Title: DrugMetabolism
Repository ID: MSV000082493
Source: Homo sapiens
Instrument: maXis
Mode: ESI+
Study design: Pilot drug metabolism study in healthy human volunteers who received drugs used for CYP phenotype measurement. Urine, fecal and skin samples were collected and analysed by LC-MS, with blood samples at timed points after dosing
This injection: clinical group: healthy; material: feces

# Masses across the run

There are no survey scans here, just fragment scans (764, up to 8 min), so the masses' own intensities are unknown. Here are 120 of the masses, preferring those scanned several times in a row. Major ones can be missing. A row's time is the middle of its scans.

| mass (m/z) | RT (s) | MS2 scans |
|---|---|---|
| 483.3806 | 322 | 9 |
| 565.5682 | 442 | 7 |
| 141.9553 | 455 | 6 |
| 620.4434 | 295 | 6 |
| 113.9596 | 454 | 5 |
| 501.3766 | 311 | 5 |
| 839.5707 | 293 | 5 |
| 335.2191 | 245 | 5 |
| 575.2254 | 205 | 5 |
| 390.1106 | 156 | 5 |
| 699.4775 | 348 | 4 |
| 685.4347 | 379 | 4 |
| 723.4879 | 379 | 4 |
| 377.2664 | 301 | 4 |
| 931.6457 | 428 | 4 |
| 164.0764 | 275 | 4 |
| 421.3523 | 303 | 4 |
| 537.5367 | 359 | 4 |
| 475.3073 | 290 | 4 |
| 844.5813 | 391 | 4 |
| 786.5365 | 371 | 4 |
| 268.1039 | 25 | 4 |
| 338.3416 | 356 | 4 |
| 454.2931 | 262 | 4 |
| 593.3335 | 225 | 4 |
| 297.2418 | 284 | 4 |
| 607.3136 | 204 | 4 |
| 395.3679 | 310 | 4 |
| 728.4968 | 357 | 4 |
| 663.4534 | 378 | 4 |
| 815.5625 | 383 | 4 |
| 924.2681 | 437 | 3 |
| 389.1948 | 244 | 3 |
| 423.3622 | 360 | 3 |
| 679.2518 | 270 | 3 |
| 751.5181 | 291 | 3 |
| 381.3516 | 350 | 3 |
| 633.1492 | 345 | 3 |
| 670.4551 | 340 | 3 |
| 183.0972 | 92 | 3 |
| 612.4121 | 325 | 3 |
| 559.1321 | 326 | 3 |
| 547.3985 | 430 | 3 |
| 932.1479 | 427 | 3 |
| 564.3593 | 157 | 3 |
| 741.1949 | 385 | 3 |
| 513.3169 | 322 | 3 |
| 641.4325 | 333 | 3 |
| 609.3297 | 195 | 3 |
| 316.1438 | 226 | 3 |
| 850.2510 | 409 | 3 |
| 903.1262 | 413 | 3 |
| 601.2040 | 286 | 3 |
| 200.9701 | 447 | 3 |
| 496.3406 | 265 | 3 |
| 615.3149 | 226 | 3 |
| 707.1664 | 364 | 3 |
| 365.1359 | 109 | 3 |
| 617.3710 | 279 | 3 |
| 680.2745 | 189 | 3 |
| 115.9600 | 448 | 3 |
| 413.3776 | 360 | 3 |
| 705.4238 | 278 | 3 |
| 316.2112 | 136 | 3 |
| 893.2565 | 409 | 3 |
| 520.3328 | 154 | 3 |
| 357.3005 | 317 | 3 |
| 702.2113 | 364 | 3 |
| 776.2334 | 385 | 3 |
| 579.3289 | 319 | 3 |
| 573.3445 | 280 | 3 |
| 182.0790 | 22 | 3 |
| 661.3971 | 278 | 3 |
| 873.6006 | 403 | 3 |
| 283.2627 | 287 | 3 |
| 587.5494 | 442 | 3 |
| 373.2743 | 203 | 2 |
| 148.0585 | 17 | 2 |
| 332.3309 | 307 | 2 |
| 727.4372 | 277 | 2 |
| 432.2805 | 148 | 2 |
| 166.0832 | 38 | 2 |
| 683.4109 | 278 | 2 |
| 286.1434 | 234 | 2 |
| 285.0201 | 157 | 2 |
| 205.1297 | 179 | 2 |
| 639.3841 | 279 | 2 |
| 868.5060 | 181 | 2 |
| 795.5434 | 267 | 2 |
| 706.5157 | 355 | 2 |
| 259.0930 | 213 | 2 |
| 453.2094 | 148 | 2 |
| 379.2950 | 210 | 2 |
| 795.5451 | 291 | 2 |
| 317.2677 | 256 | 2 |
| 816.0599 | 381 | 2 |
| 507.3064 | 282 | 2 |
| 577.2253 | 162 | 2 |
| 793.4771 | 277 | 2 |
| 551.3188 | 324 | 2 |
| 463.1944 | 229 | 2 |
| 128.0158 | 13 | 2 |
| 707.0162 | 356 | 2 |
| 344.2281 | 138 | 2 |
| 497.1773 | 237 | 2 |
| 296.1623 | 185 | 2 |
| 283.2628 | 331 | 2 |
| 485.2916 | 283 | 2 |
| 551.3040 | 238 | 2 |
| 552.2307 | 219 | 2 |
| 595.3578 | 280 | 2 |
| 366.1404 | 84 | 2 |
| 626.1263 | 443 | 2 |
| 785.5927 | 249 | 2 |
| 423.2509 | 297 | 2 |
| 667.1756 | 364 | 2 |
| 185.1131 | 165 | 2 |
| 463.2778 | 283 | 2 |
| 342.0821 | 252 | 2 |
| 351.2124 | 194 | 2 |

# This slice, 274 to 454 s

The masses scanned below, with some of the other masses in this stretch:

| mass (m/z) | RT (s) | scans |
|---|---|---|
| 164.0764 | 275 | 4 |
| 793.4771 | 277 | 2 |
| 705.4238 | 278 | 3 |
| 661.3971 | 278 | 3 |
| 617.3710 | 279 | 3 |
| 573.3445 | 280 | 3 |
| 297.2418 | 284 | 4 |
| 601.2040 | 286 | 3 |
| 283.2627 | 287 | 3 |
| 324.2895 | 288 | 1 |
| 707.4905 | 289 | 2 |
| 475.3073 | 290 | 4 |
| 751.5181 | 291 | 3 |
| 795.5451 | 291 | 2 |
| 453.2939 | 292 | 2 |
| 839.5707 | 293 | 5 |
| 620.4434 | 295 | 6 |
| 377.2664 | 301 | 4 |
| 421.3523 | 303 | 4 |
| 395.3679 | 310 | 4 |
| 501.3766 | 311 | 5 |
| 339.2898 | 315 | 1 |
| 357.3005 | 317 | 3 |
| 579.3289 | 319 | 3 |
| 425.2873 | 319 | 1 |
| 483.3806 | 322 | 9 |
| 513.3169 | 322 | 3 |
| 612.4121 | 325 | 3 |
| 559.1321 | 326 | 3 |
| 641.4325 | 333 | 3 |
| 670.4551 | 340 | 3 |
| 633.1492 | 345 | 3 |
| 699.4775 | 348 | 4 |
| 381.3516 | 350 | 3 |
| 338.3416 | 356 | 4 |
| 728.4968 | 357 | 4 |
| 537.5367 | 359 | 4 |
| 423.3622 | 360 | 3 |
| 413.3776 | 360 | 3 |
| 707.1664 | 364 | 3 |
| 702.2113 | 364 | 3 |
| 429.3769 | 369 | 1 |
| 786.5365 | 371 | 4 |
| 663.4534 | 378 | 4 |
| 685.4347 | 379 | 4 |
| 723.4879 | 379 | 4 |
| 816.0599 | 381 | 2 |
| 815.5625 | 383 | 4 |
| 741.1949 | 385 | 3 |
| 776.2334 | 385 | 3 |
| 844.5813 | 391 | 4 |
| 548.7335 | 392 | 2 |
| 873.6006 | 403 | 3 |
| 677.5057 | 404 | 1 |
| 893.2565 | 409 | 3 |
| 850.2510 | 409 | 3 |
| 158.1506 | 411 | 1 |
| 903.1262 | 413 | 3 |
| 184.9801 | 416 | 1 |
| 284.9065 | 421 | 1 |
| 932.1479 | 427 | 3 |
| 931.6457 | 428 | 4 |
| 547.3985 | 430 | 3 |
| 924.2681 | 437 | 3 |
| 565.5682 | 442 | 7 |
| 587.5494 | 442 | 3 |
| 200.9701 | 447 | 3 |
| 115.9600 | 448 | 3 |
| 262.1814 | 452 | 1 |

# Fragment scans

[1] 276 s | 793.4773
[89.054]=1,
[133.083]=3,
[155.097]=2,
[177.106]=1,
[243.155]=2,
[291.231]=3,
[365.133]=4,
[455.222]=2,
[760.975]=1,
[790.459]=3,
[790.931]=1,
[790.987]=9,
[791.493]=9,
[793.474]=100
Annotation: Tentative composition C36H73O18+.

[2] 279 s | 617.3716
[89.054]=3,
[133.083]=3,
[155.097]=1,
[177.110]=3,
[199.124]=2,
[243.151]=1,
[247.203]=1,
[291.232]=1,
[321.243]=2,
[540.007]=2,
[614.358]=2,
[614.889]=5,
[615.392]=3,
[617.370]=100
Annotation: Tentative composition C28H57O14+. This scan alone may not settle the call.

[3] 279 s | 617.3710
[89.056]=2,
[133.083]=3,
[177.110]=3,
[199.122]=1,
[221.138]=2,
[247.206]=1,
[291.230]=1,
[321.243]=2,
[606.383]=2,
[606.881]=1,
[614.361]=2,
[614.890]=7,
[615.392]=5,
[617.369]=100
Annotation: Tentative composition C28H57O14+. This scan alone may not settle the call.

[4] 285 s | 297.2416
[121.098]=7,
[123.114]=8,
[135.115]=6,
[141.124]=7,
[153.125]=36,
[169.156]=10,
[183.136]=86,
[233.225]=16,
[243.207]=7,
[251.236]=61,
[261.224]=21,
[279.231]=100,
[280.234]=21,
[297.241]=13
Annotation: Ion C18H33O3+, likely [M+H]+ of C18H32O3; structure open.
Peak assignments:
  m/z 135.115 C10H15+ (loss of C8H18O3)
  m/z 153.125 C10H17O+ (loss of C8H16O2)
  m/z 183.136 C11H19O2+ (loss of C7H14O)
  m/z 233.225 C17H29+ (loss of CH2O2 + H2O)
  m/z 243.207 C18H27+ (loss of 3 H2O)
  m/z 251.236 C17H31O+ (loss of CH2O2)
  m/z 279.231 C18H31O2+ (loss of H2O)
  m/z 297.241 C18H33O3+ precursor

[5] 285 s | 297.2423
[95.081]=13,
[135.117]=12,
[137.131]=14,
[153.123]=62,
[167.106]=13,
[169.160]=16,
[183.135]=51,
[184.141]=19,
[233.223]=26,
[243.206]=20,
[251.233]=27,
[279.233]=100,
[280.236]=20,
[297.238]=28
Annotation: Ion C18H33O3+, likely [M+H]+ of C18H32O3; structure open.
Peak assignments:
  m/z 135.117 C10H15+ (loss of C8H18O3)
  m/z 137.131 C10H17+ (loss of C8H16O3)
  m/z 167.106 C10H15O2+ (loss of C8H18O)
  m/z 169.160 C11H21O+ (loss of C7H12O2)
  m/z 183.135 C11H19O2+ (loss of C7H14O)
  m/z 233.223 C17H29+ (loss of CH2O2 + H2O)
  m/z 279.233 C18H31O2+ (loss of H2O)
  m/z 297.238 C18H33O3+ precursor

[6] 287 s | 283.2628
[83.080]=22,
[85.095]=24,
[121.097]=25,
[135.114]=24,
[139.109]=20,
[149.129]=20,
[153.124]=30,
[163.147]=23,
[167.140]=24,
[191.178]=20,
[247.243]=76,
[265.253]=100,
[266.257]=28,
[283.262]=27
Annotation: Probably FA 18:1, C18H34O2, as [M+H]+. Some main peaks are unassigned, so the spectrum may be mixed.

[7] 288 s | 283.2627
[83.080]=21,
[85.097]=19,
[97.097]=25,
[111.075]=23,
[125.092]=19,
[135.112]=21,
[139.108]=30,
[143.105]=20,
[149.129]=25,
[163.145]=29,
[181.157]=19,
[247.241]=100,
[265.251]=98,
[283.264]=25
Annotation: Composition C18H35O2+; not identified further. This scan alone may not settle the call. Some main peaks are unassigned, so the spectrum may be mixed.

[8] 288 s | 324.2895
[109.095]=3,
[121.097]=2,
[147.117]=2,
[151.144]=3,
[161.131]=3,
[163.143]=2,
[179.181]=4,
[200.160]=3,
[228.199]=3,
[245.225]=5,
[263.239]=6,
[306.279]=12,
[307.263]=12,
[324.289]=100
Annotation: Composition C20H38NO2+; not identified further.

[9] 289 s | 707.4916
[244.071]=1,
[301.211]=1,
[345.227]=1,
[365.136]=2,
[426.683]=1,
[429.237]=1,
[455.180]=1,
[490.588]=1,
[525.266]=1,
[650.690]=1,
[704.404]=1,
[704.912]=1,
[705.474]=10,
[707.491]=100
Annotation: Tentative composition C35H72NaO12+. Another ion of the same compound would help confirm this.

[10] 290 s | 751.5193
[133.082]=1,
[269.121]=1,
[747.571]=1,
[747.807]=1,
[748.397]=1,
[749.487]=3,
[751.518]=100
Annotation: Composition C37H76NaO13+; not identified further. Another ion of the same compound would help confirm this.

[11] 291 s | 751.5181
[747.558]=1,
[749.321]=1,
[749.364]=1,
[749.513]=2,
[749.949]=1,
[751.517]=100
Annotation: Composition C37H76NaO13+; not identified further. Another ion of the same compound would help confirm this.

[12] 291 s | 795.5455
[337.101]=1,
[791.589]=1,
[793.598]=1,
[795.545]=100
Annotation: Tentative composition C39H80NaO14+. Another ion of the same compound would help confirm this.

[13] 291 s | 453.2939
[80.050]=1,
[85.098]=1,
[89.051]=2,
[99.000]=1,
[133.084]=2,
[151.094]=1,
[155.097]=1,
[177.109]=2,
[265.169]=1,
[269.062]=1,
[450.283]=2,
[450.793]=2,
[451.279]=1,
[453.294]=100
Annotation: Low-mass fragments fit 80.050 C5H6N+. No formula scored well. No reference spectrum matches.

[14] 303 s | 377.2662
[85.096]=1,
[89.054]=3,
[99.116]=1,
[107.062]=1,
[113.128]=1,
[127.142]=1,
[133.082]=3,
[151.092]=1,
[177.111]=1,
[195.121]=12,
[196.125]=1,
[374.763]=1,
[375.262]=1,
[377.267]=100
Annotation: Tentative composition C23H37O4+. The call may need more than this one scan.

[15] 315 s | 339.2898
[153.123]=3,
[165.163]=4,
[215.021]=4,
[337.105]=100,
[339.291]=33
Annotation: Composition C21H39O3+; not identified further. Another ion of the same compound would help confirm this. Some main peaks are unassigned, so the spectrum may be mixed.

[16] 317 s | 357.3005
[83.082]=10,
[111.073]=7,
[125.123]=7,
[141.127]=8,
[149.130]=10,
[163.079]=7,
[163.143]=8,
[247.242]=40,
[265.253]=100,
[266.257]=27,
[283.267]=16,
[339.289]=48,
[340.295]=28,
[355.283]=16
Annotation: Ion C21H41O4+, likely [M+H]+ of C21H40O4; structure open.
Peak assignments:
  m/z 141.127 C9H17O+
  m/z 247.242 C18H31+
  m/z 265.253 C18H33O+ (loss of C3H8O3)
  m/z 339.289 C21H39O3+ (loss of H2O)

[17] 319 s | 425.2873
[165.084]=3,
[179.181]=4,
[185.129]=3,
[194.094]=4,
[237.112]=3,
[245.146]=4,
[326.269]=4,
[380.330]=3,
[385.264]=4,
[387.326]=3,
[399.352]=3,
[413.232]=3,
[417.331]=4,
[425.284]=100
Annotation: Tentative composition C22H42NaO6+. Another ion of the same compound would help confirm this.

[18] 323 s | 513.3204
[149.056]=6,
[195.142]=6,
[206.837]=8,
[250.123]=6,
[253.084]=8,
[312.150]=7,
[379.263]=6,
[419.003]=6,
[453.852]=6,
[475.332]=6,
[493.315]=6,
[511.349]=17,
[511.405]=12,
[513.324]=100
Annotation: Mass differences fit HF to 493.315. No formula scored well. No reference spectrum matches.

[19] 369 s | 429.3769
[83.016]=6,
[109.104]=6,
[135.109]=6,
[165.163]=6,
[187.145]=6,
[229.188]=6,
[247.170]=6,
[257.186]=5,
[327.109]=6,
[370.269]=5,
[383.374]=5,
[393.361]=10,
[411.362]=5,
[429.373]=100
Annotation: Tentative composition C29H49O2+. This scan alone may not settle the call.

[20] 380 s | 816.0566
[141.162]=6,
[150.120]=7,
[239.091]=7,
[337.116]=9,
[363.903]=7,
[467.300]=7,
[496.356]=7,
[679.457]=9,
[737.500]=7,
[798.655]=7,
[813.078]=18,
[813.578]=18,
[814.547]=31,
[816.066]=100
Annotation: Low-mass fragments fit 141.162 C10H21+. No formula scored well. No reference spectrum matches.

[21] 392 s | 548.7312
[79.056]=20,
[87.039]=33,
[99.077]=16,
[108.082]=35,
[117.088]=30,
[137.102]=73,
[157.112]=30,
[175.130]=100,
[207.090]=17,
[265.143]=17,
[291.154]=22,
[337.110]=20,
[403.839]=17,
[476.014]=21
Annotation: Low-mass fragments fit 108.082 C7H10N+. No formula scored well. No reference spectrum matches.

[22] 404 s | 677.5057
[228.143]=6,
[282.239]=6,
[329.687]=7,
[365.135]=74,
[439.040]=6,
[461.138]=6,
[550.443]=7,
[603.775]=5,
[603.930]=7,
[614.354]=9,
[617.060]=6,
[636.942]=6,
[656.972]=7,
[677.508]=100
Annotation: Tentative composition C37H70N2NaO7+. This scan alone may not settle the call.

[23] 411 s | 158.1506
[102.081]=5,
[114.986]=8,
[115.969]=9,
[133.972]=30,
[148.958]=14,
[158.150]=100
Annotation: Likely inorganic or metal-containing ion. This scan alone may not settle the call.

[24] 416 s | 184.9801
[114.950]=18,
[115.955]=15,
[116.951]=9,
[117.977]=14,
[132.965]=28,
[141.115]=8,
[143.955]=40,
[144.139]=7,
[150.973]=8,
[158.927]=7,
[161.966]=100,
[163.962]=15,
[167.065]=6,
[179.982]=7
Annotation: Likely inorganic or metal-containing ion.

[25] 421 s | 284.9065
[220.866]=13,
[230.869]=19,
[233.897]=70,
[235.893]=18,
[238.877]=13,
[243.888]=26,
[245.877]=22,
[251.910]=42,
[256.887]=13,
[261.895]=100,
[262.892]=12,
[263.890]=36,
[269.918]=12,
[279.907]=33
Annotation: Likely inorganic or metal-containing ion.

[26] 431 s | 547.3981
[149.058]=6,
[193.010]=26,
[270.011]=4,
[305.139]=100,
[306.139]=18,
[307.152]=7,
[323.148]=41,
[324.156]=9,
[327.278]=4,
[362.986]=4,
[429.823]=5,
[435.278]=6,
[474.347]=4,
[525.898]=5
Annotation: Ion C33H55O6+, likely [M+H]+ of C33H54O6; structure open. Likely class: Benzene and substituted derivatives.
Peak assignments:
  m/z 149.058 C9H9O2+
  m/z 305.139 C17H21O5+
  m/z 307.152 C17H23O5+
  m/z 323.148 C17H23O6+

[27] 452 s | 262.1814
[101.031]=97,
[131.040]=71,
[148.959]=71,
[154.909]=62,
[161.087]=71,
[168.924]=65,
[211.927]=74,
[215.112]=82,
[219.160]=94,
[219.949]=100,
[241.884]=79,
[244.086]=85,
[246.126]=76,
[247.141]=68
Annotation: Tentative composition C16H24NO2+. This scan alone may not settle the call.

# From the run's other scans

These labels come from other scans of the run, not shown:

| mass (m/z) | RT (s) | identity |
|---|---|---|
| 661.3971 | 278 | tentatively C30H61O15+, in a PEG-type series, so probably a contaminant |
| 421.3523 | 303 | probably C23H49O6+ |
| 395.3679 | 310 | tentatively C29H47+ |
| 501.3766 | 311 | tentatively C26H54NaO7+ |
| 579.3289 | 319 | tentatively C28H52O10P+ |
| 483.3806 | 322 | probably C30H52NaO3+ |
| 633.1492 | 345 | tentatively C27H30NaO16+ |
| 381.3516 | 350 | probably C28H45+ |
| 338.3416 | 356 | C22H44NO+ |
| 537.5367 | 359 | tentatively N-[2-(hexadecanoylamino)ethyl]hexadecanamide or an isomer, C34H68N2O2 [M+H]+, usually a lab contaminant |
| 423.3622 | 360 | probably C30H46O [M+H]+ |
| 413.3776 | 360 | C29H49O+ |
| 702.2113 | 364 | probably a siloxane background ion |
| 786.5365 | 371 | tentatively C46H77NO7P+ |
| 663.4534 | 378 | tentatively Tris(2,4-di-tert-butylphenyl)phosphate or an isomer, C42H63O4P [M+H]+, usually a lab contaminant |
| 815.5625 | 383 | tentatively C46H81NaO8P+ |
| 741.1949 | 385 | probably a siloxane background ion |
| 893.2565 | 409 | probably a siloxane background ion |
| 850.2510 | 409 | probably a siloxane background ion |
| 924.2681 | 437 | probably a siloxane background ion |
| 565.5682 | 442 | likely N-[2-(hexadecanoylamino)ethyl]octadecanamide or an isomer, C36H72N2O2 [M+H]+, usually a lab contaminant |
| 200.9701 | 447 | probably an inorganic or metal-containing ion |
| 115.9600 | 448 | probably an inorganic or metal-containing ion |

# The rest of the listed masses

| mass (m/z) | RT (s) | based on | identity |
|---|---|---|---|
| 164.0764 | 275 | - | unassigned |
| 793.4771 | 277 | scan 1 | tentatively C36H73O18+, in a PEG-type series, so probably a contaminant |
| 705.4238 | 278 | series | probably a PEG-type polymer or detergent, one of a series with steps of C2H4O |
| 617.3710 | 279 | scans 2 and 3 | tentatively C28H57O14+, in a PEG-type series, so probably a contaminant |
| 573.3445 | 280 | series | probably a PEG-type polymer or detergent, one of a series with steps of C2H4O |
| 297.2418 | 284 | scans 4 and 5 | probably C18H32O3 [M+H]+ |
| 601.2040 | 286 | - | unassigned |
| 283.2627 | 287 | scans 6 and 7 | likely FA 18:1, C18H34O2 [M+H]+ (the spectrum may be mixed) |
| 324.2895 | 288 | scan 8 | probably C20H38NO2+ |
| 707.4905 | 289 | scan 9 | tentatively C35H72NaO12+ |
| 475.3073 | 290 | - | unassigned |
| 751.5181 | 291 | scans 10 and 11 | probably C37H76NaO13+ |
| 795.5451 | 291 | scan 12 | tentatively C39H80NaO14+ |
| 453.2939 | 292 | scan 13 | unassigned |
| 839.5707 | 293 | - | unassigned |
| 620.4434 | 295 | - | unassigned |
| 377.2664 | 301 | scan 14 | tentatively C23H37O4+ |
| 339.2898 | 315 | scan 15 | probably C21H39O3+ (the spectrum may be mixed) |
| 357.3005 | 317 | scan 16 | probably C21H40O4 [M+H]+ |
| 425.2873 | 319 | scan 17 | tentatively C22H42NaO6+ |
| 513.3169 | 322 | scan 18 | unassigned |
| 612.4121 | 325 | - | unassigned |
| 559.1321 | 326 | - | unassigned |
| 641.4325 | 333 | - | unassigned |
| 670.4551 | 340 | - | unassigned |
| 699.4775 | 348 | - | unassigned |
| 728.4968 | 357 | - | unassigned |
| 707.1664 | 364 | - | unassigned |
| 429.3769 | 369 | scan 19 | tentatively C29H49O2+ |
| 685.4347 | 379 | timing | probably [M+Na]+ of the molecule that gives 663.4534 (tentatively Tris(2,4-di-tert-butylphenyl)phosphate or an isomer), usually a lab contaminant |
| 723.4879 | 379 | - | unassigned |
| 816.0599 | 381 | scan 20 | unassigned |
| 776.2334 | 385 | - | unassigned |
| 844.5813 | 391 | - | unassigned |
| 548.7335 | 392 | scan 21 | unassigned |
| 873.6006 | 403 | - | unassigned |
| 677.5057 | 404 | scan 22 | tentatively C37H70N2NaO7+ |
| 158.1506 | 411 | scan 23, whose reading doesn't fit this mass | unassigned |
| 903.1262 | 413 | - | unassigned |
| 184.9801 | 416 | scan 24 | probably an inorganic or metal-containing ion |
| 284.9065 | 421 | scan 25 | probably an inorganic or metal-containing ion |
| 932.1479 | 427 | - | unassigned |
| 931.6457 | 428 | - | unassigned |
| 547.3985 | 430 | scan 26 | probably C33H54O6 [M+H]+ |
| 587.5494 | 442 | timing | probably [M+Na]+ of the molecule that gives 565.5682 (likely N-[2-(hexadecanoylamino)ethyl]octadecanamide or an isomer), usually a lab contaminant |
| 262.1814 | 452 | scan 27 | tentatively C16H24NO2+ |

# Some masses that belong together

- At 378 s, 2 masses probably come from one molecule, tentatively Tris(2,4-di-tert-butylphenyl)phosphate or an isomer (C42H63O4P), usually a lab contaminant: 663.4534 [M+H]+ and 685.4347 [M+Na]+.
- At 442 s, 2 masses probably come from one molecule, likely N-[2-(hexadecanoylamino)ethyl]octadecanamide or an isomer (C36H72N2O2), usually a lab contaminant: 565.5682 [M+H]+ and 587.5494 [M+Na]+.